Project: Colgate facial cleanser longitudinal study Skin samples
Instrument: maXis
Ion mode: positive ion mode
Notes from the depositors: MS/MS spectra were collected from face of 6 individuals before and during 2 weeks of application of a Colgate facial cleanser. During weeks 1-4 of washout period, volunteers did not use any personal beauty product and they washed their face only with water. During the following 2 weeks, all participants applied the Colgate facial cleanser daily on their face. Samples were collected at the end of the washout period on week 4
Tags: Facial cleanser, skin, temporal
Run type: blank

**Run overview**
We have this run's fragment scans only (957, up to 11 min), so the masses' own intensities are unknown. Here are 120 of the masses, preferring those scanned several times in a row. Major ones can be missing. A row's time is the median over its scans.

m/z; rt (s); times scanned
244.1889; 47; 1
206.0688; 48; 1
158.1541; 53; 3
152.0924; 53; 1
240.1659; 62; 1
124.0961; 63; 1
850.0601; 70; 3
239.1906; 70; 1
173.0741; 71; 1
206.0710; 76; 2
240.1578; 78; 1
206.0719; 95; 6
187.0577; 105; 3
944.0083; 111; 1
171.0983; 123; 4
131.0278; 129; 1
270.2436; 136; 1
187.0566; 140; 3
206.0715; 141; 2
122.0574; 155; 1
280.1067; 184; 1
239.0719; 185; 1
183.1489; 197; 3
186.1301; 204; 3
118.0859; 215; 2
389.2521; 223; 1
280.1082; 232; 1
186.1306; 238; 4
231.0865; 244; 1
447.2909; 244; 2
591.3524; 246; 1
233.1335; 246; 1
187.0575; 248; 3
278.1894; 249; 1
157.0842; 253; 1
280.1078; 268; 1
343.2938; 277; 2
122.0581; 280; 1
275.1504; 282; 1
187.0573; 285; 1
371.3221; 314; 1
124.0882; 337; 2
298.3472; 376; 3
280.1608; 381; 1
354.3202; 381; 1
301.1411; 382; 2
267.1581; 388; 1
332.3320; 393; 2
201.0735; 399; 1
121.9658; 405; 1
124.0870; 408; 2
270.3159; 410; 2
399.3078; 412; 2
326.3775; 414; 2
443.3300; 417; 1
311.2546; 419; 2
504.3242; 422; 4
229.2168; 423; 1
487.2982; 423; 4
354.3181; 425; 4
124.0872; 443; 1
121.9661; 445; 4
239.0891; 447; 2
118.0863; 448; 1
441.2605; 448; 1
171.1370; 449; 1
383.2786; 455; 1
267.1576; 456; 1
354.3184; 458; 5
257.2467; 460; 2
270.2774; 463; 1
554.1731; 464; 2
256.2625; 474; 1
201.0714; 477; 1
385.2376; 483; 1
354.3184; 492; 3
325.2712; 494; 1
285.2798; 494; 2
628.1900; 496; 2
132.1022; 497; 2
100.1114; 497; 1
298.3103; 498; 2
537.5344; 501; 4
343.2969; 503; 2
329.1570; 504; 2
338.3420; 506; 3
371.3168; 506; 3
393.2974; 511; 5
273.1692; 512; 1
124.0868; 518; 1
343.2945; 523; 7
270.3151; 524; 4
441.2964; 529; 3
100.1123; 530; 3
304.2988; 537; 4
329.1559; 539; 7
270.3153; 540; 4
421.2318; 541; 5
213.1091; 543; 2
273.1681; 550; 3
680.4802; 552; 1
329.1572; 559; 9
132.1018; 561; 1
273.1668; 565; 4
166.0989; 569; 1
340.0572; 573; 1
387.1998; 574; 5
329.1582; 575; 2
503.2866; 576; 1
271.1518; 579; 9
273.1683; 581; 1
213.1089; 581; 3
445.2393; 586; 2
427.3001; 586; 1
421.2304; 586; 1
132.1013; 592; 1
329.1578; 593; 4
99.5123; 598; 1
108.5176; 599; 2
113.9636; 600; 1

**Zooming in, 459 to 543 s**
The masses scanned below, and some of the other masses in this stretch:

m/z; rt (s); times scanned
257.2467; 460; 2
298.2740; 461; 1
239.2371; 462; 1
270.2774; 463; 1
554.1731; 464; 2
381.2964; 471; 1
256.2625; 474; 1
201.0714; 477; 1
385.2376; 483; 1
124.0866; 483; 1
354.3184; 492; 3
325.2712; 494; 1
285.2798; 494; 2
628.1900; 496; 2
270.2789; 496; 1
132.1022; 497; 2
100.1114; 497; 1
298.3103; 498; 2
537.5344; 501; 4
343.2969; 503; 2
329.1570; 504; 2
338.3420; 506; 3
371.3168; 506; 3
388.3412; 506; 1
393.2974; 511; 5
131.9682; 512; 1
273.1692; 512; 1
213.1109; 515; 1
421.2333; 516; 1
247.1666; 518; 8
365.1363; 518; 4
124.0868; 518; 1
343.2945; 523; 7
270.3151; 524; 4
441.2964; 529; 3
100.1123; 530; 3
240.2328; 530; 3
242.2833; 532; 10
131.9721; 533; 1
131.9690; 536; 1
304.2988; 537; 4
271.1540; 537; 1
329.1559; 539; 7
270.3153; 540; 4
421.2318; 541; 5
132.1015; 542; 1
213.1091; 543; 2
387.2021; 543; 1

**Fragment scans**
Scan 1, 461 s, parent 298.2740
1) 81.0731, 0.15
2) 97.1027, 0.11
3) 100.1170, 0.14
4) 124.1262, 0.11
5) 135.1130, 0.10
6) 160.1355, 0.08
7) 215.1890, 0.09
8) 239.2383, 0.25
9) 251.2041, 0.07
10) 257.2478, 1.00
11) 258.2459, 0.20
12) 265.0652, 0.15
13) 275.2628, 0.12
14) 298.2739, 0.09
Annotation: The ion is C18H36NO2+.
Peaks:
  239.2383 C16H31O+ (loss of C2H5NO)
  257.2478 C16H33O2+ (loss of C2H3N)
  298.2739 C18H36NO2+ (precursor)

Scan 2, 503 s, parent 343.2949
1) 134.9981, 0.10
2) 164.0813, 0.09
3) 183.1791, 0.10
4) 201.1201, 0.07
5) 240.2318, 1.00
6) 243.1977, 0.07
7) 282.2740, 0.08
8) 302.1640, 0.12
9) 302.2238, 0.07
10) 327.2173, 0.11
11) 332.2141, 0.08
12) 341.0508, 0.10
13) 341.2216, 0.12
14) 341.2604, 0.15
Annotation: The ion is C19H39N2O3+.
Peaks:
  240.2318 C15H30NO+

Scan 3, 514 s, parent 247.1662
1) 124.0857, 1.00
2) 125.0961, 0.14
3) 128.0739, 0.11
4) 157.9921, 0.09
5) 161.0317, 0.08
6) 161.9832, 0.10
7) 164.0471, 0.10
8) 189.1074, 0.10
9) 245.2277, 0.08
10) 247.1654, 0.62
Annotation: The ion is C12H19N6+. This scan alone may not settle the call.
Peaks:
  124.0857 C6H10N3+
  247.1654 C12H19N6+ (precursor)

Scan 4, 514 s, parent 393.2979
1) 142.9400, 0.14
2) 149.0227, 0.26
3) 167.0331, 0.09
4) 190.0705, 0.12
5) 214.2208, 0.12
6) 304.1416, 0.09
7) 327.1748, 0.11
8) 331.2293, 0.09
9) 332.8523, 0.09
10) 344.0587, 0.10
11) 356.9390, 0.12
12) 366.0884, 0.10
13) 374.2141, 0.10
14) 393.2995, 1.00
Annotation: Tentative composition C24H41O4+. This scan alone may not settle the call.

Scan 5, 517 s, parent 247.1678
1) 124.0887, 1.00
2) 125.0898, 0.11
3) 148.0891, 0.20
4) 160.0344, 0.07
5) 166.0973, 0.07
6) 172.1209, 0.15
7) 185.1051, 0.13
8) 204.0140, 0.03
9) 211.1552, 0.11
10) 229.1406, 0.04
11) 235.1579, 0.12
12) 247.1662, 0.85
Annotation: The ion at 124.0887 would be the monomer if this is a proton-bound dimer. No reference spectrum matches. Formula candidates: C16H23O2+ 0.59.

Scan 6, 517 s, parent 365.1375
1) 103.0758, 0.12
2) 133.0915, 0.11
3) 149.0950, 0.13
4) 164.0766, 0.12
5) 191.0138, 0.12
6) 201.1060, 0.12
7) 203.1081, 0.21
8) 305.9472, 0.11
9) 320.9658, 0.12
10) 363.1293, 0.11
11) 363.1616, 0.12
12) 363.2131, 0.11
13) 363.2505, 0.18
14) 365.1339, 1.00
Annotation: Tentative composition C20H22NaO5+. This ion alone may not settle the call.

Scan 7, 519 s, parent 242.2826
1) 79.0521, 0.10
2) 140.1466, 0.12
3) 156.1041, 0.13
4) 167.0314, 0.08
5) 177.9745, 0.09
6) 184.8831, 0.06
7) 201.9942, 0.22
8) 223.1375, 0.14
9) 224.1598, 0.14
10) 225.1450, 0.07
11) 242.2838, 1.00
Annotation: Tentative composition C16H36N+. This scan alone may not settle the call.

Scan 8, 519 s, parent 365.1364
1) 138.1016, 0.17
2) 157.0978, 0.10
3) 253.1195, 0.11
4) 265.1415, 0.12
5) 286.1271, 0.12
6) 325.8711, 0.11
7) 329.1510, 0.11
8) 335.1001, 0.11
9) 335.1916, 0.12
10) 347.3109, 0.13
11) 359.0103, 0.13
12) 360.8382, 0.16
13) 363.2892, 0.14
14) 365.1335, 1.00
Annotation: Tentative composition C20H22NaO5+. This ion alone may not settle the call.

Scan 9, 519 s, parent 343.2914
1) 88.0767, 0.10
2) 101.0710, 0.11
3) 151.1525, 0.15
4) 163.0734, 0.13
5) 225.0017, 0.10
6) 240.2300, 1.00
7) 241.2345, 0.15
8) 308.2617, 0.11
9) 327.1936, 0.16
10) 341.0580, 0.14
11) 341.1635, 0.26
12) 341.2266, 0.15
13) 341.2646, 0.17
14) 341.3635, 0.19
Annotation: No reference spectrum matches. Formula: undetermined. By mass alone: 101.0710 C4H9N2O+, 88.0767 C4H10NO+.

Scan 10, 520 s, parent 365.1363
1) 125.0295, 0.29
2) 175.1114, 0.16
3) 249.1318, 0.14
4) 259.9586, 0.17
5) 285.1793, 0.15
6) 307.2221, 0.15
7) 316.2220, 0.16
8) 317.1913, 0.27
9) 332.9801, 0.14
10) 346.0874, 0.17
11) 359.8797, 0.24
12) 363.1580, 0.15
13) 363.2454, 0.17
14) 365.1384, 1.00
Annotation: The ion is C20H22NaO5+. This ion alone may not settle the call. Much of the strong signal is not assigned to this ion.

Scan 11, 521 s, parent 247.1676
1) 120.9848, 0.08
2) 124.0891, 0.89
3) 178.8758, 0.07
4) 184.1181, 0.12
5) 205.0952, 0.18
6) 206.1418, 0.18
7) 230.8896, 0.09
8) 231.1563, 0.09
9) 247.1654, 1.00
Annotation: The ion is C12H19N6+. This scan alone may not settle the call.

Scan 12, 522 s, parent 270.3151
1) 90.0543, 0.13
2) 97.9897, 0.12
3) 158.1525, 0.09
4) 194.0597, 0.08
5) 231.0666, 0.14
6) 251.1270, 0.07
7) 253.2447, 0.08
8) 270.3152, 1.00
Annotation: Tentative composition C18H40N+.

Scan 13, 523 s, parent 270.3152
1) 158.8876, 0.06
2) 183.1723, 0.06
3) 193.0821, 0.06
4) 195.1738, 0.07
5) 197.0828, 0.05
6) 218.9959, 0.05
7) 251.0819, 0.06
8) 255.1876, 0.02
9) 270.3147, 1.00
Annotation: Tentative composition C18H40N+.

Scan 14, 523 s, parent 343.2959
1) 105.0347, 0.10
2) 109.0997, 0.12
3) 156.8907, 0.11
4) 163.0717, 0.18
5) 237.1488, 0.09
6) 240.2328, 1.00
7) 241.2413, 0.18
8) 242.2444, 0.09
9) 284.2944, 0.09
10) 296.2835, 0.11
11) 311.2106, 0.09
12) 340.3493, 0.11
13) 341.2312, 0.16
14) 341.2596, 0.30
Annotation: Tentative composition C19H39N2O3+.
Peaks:
  109.0997 C8H13+
  240.2328 C15H30NO+
  284.2944 C18H38NO+ (loss of CHNO2)

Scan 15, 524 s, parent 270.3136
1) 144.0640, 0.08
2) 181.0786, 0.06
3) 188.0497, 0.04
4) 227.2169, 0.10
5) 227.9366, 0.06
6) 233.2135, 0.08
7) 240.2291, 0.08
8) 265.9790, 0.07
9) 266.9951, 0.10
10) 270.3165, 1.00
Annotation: Tentative composition C18H40N+. This scan alone may not settle the call.

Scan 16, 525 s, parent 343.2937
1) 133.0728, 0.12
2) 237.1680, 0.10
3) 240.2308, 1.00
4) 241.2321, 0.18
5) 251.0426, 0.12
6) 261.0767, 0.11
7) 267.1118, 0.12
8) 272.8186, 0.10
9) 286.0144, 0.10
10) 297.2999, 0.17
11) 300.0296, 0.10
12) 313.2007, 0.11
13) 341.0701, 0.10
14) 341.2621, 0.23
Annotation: Tentative composition C19H39N2O3+.

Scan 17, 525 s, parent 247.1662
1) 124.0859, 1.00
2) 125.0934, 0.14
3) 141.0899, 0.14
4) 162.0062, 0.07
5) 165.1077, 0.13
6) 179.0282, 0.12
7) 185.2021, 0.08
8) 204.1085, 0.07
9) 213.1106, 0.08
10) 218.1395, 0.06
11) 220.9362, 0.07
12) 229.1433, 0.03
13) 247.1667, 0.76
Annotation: The ion is C12H19N6+. This scan alone may not settle the call.
Peaks:
  124.0859 C6H10N3+
  218.1395 C11H16N5+ (loss of CH3N)
  247.1667 C12H19N6+ (precursor)

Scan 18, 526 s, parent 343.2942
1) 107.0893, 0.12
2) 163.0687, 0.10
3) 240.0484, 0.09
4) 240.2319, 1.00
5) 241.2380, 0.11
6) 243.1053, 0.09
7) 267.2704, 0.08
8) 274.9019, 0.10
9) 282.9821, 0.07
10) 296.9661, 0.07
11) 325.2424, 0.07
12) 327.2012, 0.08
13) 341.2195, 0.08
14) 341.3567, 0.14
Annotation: The ion is C19H39N2O3+.
Peaks:
  240.2319 C15H30NO+

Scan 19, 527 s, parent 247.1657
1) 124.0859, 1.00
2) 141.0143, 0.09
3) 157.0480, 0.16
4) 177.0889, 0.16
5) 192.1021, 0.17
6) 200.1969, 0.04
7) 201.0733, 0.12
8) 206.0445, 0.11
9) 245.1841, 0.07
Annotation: Tentative composition C11H23N2O4+. This scan alone may not settle the call. Much of the strong signal is not assigned to this ion.

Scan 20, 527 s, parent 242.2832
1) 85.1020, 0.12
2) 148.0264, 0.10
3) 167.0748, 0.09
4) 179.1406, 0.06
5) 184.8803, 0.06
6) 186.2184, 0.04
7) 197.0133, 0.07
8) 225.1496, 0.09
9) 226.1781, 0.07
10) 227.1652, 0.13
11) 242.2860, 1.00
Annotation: Tentative composition C16H36N+.

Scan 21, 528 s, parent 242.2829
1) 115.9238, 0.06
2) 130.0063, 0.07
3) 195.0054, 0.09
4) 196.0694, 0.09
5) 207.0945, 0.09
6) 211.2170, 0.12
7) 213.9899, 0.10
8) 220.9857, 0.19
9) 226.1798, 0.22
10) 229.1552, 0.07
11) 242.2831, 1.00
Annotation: Tentative composition C16H36N+.

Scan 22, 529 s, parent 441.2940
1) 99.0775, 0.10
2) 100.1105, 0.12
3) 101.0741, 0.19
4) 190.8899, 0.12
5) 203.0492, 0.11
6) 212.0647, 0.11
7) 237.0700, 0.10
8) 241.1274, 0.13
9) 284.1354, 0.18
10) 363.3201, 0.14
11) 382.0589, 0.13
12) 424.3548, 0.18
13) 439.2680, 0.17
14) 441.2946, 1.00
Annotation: Tentative composition C26H42NaO4+. This ion alone may not settle the call. Much of the strong signal is not assigned to this ion.

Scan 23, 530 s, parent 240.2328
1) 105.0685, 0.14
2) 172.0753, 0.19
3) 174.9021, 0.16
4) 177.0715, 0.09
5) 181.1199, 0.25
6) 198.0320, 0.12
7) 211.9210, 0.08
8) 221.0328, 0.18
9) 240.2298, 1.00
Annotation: Tentative composition C15H30NO+. This scan alone may not settle the call.

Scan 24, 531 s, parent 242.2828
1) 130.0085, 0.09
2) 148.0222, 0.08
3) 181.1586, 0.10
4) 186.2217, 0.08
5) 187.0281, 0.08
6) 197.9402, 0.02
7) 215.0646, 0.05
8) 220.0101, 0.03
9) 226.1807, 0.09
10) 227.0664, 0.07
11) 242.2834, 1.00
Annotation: Tentative composition C16H36N+.

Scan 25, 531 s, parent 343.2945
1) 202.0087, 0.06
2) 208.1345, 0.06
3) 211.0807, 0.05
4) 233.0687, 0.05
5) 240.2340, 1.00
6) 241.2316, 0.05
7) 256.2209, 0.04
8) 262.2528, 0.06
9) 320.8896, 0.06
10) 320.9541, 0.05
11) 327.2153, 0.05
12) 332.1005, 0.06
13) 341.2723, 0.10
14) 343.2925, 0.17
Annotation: The ion is C19H39N2O3+. This scan alone may not settle the call.

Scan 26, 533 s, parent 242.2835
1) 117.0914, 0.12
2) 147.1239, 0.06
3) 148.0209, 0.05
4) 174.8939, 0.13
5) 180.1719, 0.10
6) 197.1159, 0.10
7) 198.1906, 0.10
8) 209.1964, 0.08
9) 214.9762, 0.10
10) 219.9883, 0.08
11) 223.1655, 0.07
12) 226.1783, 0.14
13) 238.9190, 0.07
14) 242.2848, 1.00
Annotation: Tentative composition C16H36N+.

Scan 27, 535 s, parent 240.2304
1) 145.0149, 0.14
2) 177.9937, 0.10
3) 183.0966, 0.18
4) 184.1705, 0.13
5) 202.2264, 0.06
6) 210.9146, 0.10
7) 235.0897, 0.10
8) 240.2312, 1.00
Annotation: Tentative composition C15H30NO+. This scan alone may not settle the call.

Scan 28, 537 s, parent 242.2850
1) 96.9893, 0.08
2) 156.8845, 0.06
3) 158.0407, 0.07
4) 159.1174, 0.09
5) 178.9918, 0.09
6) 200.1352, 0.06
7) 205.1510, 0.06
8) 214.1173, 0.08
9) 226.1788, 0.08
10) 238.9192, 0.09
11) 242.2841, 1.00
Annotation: Tentative composition C16H36N+. This scan alone may not settle the call.

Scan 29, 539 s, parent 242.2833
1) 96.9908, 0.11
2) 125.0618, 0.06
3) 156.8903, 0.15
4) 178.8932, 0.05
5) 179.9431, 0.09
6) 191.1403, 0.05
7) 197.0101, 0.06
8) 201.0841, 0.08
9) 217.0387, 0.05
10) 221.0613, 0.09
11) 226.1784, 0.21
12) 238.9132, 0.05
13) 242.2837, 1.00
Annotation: Tentative composition C16H36N+.

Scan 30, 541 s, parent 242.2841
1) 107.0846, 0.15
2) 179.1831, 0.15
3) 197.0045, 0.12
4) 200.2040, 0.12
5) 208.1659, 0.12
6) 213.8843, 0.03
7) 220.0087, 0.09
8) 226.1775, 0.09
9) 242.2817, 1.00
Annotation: Tentative composition C16H36N+.

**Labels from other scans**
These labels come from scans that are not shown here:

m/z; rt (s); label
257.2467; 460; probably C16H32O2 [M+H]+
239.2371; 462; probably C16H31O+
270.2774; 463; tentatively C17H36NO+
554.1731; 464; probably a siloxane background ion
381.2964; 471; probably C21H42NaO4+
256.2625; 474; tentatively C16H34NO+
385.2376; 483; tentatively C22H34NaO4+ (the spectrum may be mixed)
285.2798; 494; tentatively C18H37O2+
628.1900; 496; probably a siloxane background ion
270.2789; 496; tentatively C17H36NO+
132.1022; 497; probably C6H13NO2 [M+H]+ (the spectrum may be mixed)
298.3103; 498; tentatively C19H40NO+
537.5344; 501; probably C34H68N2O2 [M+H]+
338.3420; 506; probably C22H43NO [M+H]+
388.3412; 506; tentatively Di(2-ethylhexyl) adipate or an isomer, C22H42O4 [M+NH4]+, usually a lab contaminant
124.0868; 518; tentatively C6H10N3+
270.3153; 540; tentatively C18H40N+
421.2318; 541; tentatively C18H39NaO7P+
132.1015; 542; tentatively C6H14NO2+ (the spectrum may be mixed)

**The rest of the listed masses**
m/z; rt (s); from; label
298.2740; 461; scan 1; C18H36NO2+
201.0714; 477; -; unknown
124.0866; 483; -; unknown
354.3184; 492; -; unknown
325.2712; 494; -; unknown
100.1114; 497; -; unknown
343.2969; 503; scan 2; C19H39N2O3+
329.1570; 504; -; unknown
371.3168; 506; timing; probably [M+H]+ of the molecule that gives 388.3412 (tentatively Di(2-ethylhexyl) adipate or an isomer), usually a lab contaminant
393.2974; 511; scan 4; tentatively C24H41O4+
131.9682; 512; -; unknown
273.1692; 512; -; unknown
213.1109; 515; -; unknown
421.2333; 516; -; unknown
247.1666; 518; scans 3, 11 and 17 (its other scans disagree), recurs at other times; probably C12H19N6+ (perhaps background, or a peak's tail)
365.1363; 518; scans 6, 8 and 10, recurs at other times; tentatively C20H22NaO5+ (perhaps background, or a peak's tail)
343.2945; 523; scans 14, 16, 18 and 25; tentatively C19H39N2O3+
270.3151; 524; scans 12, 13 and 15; tentatively C18H40N+
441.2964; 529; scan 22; tentatively C26H42NaO4+ (the spectrum may be mixed)
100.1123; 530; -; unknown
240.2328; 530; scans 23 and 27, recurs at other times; tentatively C15H30NO+ (perhaps background, or a peak's tail)
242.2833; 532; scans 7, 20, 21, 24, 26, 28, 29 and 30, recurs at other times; tentatively C16H36N+ (perhaps background, or a peak's tail)
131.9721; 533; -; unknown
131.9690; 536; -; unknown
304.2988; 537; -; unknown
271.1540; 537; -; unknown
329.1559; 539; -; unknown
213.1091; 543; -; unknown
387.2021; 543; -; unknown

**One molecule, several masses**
- At 506 s, 2 masses probably come from one molecule, tentatively Di(2-ethylhexyl) adipate or an isomer (C22H42O4), usually a lab contaminant: 388.3412 [M+NH4]+ and 371.3168 [M+H]+.